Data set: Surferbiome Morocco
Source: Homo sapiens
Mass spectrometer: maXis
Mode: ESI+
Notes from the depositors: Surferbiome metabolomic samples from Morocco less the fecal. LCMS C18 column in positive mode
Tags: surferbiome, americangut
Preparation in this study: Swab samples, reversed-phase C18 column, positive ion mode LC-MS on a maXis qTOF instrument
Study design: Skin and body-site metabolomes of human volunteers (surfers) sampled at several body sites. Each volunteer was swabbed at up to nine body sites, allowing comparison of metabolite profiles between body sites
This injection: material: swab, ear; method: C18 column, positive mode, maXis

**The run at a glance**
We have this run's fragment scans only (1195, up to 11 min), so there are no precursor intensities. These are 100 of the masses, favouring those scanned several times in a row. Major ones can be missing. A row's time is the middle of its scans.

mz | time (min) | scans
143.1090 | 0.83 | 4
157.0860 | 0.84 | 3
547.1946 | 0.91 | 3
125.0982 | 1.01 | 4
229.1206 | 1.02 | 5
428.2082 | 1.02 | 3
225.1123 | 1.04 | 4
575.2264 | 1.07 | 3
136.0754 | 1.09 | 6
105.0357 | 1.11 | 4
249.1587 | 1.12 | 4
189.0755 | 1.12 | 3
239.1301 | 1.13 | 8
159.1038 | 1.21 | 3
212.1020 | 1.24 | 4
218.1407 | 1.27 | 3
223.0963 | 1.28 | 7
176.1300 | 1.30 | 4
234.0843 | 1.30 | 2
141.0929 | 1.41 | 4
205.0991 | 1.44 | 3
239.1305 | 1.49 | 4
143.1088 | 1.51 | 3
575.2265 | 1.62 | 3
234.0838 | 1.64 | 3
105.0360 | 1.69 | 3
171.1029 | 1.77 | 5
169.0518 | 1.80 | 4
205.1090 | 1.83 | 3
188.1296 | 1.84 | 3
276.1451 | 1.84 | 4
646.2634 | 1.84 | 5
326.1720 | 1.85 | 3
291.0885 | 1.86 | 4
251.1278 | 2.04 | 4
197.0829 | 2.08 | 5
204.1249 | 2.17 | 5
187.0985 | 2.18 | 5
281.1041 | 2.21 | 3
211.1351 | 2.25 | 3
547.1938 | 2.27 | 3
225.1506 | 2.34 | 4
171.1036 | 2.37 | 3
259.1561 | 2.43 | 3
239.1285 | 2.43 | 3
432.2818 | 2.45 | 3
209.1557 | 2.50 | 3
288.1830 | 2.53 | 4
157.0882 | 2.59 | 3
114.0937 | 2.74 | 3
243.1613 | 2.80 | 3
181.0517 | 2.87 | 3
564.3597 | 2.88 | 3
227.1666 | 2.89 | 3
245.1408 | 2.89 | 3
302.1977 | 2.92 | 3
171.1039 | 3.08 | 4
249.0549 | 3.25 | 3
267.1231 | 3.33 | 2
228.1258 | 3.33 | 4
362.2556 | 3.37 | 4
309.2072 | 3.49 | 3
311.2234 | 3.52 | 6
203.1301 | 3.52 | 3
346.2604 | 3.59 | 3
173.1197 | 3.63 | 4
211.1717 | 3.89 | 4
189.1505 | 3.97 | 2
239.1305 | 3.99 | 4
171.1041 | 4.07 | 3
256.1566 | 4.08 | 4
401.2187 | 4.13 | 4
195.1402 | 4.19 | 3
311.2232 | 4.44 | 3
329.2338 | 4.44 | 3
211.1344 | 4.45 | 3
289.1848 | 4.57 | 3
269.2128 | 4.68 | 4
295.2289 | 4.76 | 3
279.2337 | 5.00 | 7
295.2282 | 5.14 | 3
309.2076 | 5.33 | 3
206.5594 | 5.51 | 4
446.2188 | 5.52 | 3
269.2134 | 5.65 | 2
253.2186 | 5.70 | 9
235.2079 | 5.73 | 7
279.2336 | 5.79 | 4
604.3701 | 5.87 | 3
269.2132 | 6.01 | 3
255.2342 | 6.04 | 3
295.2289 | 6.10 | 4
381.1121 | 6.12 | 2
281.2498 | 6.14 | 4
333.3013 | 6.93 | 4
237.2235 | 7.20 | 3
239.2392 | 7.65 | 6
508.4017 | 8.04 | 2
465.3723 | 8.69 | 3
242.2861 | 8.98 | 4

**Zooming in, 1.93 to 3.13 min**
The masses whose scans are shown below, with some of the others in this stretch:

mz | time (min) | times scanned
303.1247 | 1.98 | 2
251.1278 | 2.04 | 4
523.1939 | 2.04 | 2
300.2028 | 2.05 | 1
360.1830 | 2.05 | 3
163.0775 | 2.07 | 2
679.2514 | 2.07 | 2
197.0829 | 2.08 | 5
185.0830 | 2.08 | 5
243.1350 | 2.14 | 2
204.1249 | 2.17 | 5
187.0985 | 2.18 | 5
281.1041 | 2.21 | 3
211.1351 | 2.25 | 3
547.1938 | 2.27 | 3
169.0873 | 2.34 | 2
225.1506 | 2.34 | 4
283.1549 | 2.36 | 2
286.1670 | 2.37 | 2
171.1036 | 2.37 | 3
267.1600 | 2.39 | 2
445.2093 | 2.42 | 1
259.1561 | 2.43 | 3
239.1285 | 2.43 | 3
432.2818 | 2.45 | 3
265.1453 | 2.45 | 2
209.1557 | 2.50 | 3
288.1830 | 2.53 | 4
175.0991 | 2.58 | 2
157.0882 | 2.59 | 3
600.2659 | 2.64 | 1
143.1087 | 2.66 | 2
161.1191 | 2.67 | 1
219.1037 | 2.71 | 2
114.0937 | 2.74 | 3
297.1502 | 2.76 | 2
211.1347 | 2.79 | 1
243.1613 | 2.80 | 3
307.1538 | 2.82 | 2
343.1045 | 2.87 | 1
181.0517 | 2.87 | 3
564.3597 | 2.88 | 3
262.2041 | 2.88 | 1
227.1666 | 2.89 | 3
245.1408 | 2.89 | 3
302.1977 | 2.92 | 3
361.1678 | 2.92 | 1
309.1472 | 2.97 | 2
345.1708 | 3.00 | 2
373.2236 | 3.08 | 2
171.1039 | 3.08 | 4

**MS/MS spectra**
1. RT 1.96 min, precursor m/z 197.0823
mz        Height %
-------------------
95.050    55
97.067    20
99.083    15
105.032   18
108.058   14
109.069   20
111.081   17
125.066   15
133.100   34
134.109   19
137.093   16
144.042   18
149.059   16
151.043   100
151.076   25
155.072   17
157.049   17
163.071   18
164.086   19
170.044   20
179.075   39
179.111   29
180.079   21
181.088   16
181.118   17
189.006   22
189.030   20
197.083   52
C10H13O4+; most likely C10H12O4 as [M+H]+. No structure assigned.

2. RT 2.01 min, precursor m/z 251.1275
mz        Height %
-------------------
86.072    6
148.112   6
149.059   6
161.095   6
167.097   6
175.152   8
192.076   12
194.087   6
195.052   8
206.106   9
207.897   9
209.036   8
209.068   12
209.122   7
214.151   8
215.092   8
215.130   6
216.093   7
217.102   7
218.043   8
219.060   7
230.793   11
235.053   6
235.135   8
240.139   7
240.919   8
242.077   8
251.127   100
Tentative composition C12H20NaO4+. Another ion of the same compound would help confirm this.

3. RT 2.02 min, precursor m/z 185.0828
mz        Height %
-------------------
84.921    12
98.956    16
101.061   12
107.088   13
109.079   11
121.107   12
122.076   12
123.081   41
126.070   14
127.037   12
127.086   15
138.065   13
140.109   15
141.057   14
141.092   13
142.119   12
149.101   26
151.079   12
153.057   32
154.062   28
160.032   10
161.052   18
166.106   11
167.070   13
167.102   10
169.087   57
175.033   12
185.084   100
Tentative composition C9H13O4+.

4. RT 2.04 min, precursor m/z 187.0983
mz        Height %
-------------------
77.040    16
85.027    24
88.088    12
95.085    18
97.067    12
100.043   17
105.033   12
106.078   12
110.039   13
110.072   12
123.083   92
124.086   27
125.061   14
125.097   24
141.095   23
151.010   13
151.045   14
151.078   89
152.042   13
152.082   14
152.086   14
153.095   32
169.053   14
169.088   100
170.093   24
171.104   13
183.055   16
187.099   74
Tentative composition C9H15O4+.
Fragment ions:
  187.099 = C9H15O4+ precursor
  169.088 = C9H13O3+
  151.078 = C9H11O2+
  125.097 = C8H13O+
  125.061 = C7H9O2+
  123.083 = C8H11O+
  105.033 = C7H5O+
  97.067 = C6H9O+
  95.085 = C7H11+
  77.040 = C6H5+
Candidates for C9H14O4 [M+H]+, with the chance of each:
  dihydroaspyrone, CC(O)CC1=CC(O)C(C)OC1=O (0.13)
  4-hydroxy-3-methyl-1,10-dioxaspiro[4.5]decan-2-one, CC1C(=O)OC2(CCCCO2)C1O (0.07)
  other (0.80)

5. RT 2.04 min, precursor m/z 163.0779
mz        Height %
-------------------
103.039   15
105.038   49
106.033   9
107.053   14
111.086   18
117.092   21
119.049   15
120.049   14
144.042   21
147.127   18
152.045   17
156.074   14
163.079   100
Not annotated.

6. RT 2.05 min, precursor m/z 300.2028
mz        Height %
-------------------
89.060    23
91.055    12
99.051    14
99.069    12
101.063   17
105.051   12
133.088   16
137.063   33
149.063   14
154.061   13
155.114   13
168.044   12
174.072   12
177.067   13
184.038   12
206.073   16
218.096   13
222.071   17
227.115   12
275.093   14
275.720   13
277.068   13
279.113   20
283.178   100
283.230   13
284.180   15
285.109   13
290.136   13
Ion formula C12H30NO7+; adduct and structure open. This scan alone may not settle the call. Much of the strong signal is not assigned to this ion.

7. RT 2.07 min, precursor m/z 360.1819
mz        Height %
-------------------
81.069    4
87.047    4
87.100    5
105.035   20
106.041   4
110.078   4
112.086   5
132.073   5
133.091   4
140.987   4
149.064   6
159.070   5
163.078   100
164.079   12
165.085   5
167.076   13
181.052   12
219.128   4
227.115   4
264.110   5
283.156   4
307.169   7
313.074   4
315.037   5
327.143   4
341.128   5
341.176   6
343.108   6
C20H26NO5+; most likely C20H25NO5 as [M+H]+. No structure assigned.
Fragment ions:
  283.156 = C15H23O5+
  181.052 = C9H9O4+
  163.078 = C10H11O2+
  105.035 = C7H5O+
  81.069 = C6H9+

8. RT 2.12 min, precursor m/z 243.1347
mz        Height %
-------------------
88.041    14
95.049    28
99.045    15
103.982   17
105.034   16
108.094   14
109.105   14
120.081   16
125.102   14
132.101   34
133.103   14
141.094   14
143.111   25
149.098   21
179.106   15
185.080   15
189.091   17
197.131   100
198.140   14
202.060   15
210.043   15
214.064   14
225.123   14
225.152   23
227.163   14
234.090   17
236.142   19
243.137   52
Tentative composition C11H19N2O4+.
Fragment ions:
  243.137 = C11H19N2O4+ precursor
  225.123 = C11H17N2O3+
  197.131 = C10H17N2O2+
  179.106 = C6H15N2O4+
  149.098 = C10H13O+
  141.094 = C8H13O2+
  132.101 = C6H14NO2+
  120.081 = C8H10N+
  105.034 = C7H5O+
  99.045 = C5H7O2+
  95.049 = C6H7O+
  88.041 = C3H6NO2+
Candidates for C11H18N2O4 [M+H]+, with the chance of each:
  Pyroglutamylleucine, CC(C)CC(NC(=O)C1CCC(=O)N1)C(=O)O (0.38)
  other (0.62)

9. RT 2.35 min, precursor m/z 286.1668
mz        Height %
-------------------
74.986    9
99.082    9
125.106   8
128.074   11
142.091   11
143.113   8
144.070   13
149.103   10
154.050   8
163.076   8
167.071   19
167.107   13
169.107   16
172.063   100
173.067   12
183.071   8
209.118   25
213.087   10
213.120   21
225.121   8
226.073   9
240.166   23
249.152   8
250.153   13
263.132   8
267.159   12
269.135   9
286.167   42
Tentative composition C14H24NO5+.
Fragment ions:
  286.167 = C14H24NO5+ precursor
  209.118 = C12H17O3+
  172.063 = C7H10NO4+
  167.107 = C10H15O2+
  167.071 = C9H11O3+
  154.050 = C7H8NO3+
  99.082 = C6H11O+

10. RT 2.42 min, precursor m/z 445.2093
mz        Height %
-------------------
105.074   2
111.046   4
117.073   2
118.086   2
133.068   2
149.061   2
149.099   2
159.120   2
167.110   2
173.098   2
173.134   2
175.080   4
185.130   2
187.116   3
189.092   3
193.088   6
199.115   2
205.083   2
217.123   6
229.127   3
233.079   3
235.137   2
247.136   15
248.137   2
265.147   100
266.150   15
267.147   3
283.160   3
[M+H]+ of C21H32O10; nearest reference CC(C=CC1(O)C2(C)COC1(C)CC(OC1OC(CO)C(O)C(O)C1O)C2)=CC(=O)O, or a close isomer. Compound class: Lipids and lipid-like molecules > Prenol lipids.
Fragment ions:
  265.147 = C15H21O4+
  247.136 = C15H19O3+
  235.137 = C14H19O3+
  217.123 = C14H17O2+
  199.115 = C14H15O+
  193.088 = C11H13O3+
  111.046 = C6H7O2+

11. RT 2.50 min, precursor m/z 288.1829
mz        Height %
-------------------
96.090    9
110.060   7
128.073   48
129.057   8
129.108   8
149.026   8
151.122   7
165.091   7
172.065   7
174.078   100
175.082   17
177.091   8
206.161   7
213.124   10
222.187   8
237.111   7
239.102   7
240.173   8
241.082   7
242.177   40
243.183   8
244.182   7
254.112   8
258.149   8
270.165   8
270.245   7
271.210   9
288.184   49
C14H26NO5+; most likely C14H25NO5 as [M+H]+. No structure assigned. Class: Carboxylic acids and derivatives. This scan alone may not settle the call.
Fragment ions:
  288.184 = C14H26NO5+ precursor
  242.177 = C13H24NO3+
  177.091 = C11H13O2+
  174.078 = C7H12NO4+
  149.026 = C8H5O3+
  129.057 = C6H9O3+
  110.060 = C6H8NO+

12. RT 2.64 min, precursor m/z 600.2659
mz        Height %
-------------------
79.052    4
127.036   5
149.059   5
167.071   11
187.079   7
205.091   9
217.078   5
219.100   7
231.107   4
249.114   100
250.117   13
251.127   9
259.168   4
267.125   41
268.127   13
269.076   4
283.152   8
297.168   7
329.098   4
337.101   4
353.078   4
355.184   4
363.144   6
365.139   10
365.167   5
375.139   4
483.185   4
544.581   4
Lyoniresinol 9'-glucoside, COc1cc(C2c3c(cc(OC)c(O)c3OC)CC(CO)C2COC2OC(CO)C(O)C(O)C2O)cc(OC)c1O or a close isomer (C28H38O13, [M+NH4]+).
Fragment ions:
  363.144 = C19H23O7+
  337.101 = C9H21O13+
  297.168 = C23H21+
  283.152 = C22H19+
  267.125 = C14H19O5+
  251.127 = C14H19O4+
  249.114 = C14H17O4+
  187.079 = C12H11O2+
  167.071 = C9H11O3+
  149.059 = C9H9O2+
Candidates for C28H38O13 [M+NH4]+, with the chance of each:
  Lyoniresinol 9'-glucoside, COc1cc(C2c3c(cc(OC)c(O)c3OC)CC(CO)C2COC2OC(CO)C(O)C(O)C2O)cc(OC)c1O (0.45)
  Lyoniresinol 9-glucoside, COc1cc(C2c3c(cc(OC)c(O)c3OC)CC(COC3OC(CO)C(O)C(O)C3O)C2CO)cc(OC)c1O (0.05)
  COc1cc(C2c3c(cc(OC)c(OC)c3O)CC(COC3OC(CO)C(O)C(O)C3O)C2CO)cc(O)c1OC (0.04)
  other (0.46)

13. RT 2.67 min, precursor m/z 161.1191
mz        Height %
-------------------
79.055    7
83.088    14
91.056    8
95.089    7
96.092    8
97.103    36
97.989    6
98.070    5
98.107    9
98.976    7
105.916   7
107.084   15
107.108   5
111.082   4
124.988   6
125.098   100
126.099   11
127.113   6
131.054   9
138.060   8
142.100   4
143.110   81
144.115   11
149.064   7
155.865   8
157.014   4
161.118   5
C8H17O3+; most likely C8H16O3 as [M+H]+. No structure assigned.
Fragment ions:
  161.118 = C8H17O3+ precursor
  143.110 = C8H15O2+
  125.098 = C8H13O+
  111.082 = C7H11O+
  97.103 = C7H13+
  91.056 = C7H7+
  83.088 = C6H11+
  79.055 = C6H7+
Candidates for C8H16O3 [M+H]+, with the chance of each:
  3-Hydroxyoctanoic acid, CCCCCC(O)CC(=O)O (0.26)
  8-Hydroxyoctanoic acid, O=C(O)CCCCCCCO (0.18)
  7-Hydroxyoctanoic acid, CC(O)CCCCCC(=O)O (0.10)
  other (0.46)

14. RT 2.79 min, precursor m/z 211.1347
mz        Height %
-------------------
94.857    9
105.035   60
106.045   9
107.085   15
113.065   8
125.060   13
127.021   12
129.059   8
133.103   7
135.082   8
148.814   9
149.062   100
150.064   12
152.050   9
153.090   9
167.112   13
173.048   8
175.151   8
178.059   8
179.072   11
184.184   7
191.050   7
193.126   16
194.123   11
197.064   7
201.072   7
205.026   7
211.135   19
Ion formula C12H19O3+; adduct and structure open.
Fragment ions:
  211.135 = C12H19O3+ precursor
  149.062 = C9H9O2+
  135.082 = C9H11O+
  133.103 = C10H13+
  125.060 = C7H9O2+
  107.085 = C8H11+
  105.035 = C7H5O+

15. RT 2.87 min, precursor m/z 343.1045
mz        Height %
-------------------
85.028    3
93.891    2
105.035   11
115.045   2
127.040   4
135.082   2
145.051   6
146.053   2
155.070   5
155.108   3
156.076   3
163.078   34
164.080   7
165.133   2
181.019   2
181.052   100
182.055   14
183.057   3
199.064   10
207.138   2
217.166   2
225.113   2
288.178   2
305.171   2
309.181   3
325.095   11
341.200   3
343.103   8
Ion formula C15H19O9+; adduct and structure open.
Fragment ions:
  343.103 = C15H19O9+ precursor
  325.095 = C15H17O8+
  199.064 = C9H11O5+
  181.052 = C9H9O4+
  163.078 = C10H11O2+
  145.051 = C6H9O4+
  105.035 = C7H5O+

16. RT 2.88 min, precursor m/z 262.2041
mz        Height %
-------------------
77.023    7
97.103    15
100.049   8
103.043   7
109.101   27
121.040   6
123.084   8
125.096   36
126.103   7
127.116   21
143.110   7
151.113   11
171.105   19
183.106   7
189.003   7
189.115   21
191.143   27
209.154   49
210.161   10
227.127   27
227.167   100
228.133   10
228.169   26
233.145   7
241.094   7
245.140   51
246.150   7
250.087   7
C13H28NO4+; most likely C13H24O4 as [M+NH4]+. No structure assigned.
Fragment ions:
  227.167 = C13H23O3+
  209.154 = C13H21O2+
  191.143 = C13H19O+
  189.115 = C9H17O4+
  151.113 = C10H15O+
  125.096 = C8H13O+
  109.101 = C8H13+
  97.103 = C7H13+
  77.023 = C2H5O3+

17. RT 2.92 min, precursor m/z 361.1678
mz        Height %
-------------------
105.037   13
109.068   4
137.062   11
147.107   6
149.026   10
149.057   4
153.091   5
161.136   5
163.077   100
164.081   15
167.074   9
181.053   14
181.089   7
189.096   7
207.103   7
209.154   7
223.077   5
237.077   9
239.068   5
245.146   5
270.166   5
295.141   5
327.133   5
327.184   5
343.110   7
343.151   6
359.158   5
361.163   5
Ion formula C20H25O6+; adduct and structure open.
Fragment ions:
  237.077 = C12H13O5+
  209.154 = C13H21O2+
  207.103 = C12H15O3+
  181.089 = C10H13O3+
  181.053 = C9H9O4+
  163.077 = C10H11O2+
  161.136 = C12H17+
  153.091 = C9H13O2+
  137.062 = C8H9O2+

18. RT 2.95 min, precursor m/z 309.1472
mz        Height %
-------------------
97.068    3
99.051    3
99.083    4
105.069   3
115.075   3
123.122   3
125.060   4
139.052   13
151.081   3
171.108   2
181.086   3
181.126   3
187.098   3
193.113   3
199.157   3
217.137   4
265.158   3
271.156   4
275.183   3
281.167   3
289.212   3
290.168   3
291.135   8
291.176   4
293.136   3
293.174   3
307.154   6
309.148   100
Precursor loses H2O to 291.135, CO2 to 265.158. Fragments with one fitting formula: 99.083 C6H11O+.

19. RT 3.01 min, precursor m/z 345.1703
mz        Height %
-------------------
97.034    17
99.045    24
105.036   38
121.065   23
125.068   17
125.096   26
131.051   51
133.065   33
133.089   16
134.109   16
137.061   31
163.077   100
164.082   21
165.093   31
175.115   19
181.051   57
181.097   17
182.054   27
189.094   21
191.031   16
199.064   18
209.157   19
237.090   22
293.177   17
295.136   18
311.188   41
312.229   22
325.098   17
C20H25O5+; most likely C20H24O5 as [M+H]+. No structure assigned.
Fragment ions:
  295.136 = C19H19O3+
  209.157 = C13H21O2+
  199.064 = C9H11O5+
  189.094 = C12H13O2+
  181.051 = C9H9O4+
  175.115 = C12H15O+
  165.093 = C10H13O2+
  163.077 = C10H11O2+
  137.061 = C8H9O2+
  133.065 = C9H9O+
  131.051 = C9H7O+
  125.096 = C8H13O+
  121.065 = C8H9O+
  105.036 = C7H5O+
  99.045 = C5H7O2+

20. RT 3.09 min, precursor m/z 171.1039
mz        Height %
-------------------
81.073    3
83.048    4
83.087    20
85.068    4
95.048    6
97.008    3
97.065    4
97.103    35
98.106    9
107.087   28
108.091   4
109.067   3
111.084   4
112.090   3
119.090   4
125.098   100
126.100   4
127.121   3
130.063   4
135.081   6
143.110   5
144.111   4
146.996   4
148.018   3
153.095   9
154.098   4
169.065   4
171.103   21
Ion formula C9H15O3+; adduct and structure open.
Fragment ions:
  171.103 = C9H15O3+ precursor
  135.081 = C9H11O+
  125.098 = C8H13O+
  107.087 = C8H11+
  97.103 = C7H13+
  95.048 = C6H7O+
  83.087 = C6H11+

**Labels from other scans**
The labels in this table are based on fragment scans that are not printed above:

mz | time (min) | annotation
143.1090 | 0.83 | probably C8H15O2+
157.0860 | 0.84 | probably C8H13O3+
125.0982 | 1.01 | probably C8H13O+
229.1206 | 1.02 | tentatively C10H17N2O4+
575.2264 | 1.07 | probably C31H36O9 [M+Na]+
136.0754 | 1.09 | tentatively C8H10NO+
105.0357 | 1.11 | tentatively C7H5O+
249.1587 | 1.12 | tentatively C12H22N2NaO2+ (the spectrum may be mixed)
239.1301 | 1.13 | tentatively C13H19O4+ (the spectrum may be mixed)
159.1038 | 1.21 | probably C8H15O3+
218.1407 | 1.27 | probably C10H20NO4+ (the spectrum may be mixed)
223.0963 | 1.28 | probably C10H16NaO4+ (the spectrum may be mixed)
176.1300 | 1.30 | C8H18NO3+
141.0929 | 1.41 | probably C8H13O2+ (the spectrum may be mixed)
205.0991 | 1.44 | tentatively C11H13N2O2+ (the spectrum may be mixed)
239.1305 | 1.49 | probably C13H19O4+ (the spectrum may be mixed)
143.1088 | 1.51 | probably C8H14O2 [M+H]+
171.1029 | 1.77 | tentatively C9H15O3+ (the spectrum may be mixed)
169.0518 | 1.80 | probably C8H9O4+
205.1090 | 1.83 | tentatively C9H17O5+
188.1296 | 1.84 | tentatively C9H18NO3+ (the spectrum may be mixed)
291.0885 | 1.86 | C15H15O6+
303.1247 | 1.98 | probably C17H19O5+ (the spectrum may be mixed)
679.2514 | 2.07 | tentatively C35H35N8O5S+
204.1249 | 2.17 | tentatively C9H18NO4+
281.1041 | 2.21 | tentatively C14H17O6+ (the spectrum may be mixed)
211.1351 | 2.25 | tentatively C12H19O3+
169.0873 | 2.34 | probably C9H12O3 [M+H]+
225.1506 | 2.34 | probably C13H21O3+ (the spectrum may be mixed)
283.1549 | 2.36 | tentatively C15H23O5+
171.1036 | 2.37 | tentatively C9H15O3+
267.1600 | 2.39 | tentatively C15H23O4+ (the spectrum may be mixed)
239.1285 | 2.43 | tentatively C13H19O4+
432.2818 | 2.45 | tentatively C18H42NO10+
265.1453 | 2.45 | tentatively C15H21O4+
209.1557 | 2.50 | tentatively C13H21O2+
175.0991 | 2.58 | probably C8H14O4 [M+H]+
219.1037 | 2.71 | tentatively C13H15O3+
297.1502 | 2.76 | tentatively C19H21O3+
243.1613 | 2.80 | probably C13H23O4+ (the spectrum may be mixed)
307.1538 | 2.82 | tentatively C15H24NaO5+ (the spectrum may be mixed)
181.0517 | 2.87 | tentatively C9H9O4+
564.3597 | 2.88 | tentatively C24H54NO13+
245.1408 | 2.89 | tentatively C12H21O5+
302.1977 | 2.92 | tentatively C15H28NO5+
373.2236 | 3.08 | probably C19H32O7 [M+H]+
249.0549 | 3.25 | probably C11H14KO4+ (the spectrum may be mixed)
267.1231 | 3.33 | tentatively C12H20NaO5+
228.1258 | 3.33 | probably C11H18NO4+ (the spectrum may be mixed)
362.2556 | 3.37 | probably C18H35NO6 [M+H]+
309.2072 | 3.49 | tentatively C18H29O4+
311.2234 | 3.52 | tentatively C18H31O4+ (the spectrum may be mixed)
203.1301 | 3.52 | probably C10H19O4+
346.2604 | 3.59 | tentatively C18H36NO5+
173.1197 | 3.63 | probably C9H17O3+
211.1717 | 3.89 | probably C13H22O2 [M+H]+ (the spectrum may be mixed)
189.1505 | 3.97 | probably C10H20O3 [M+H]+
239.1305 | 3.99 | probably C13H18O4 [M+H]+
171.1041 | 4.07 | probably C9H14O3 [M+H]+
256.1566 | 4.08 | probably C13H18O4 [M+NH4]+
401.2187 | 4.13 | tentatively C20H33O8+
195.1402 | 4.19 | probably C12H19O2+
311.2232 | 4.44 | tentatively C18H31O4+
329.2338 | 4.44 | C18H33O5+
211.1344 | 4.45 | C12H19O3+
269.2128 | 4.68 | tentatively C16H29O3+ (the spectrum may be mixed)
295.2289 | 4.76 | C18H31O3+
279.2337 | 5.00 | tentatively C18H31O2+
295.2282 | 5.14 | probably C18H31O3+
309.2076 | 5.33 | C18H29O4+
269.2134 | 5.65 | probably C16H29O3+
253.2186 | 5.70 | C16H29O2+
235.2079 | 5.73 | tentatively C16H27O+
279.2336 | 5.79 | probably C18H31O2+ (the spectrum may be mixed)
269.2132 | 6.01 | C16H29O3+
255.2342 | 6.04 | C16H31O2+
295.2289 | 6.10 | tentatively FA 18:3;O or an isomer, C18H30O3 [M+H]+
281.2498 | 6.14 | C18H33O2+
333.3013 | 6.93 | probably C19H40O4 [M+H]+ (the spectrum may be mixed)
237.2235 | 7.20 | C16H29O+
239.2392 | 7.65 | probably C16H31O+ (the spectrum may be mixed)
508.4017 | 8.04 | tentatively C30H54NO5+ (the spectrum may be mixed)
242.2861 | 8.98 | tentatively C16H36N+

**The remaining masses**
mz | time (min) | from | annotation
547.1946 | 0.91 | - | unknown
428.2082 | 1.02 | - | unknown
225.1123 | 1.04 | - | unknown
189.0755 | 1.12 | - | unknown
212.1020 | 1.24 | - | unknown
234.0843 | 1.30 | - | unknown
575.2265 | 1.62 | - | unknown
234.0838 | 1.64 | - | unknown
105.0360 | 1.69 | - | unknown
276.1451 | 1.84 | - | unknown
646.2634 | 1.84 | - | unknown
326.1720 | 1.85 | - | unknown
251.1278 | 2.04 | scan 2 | tentatively C12H20NaO4+
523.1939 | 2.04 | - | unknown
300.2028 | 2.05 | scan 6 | probably C12H30NO7+ (the spectrum may be mixed)
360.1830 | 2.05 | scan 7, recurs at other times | probably C20H25NO5 [M+H]+ (perhaps background, or a peak's tail)
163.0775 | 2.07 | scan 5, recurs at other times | unknown (perhaps background, or a peak's tail)
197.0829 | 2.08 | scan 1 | probably C10H12O4 [M+H]+
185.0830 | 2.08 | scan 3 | tentatively C9H13O4+
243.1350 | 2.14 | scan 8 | tentatively C11H19N2O4+
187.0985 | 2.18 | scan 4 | tentatively C9H15O4+
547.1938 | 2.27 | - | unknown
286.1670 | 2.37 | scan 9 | tentatively C14H24NO5+
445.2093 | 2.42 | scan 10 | tentatively CC(C=CC1(O)C2(C)COC1(C)CC(OC1OC(CO)C(O)C(O)C1O)C2)=CC(=O)O or an isomer, C21H32O10 [M+H]+
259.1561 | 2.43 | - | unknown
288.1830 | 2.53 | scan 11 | probably C14H25NO5 [M+H]+
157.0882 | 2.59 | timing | probably [M+H-H2O]+ of the molecule that gives 175.0991 (C8H14O4)
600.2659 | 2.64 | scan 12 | Lyoniresinol 9'-glucoside or an isomer, C28H38O13 [M+NH4]+
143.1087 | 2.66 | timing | probably [M+H-H2O]+ of the molecule that gives 161.1191 (C8H16O3)
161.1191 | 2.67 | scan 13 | probably C8H16O3 [M+H]+
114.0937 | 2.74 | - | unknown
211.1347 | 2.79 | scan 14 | C12H19O3+
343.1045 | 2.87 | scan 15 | C15H19O9+
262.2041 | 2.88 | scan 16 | probably C13H24O4 [M+NH4]+
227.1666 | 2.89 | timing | probably [M+H-H2O]+ of the molecule that gives 262.2041 (C13H24O4)
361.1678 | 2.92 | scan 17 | C20H25O6+
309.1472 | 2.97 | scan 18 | unknown
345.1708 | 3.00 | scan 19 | probably C20H24O5 [M+H]+
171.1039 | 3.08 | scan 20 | C9H15O3+
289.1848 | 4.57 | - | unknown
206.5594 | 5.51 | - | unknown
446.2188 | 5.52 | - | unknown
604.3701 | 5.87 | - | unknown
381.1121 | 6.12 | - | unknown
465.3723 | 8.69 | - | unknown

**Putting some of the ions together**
- At 2.58 min, 2 masses probably come from one molecule, C8H14O4: 175.0991 [M+H]+ and 157.0882 [M+H-H2O]+.
- At 2.67 min, 2 masses probably come from one molecule, C8H16O3: 161.1191 [M+H]+ and 143.1087 [M+H-H2O]+.
- At 2.88 min, 2 masses probably come from one molecule, C13H24O4: 262.2041 [M+NH4]+ and 227.1666 [M+H-H2O]+.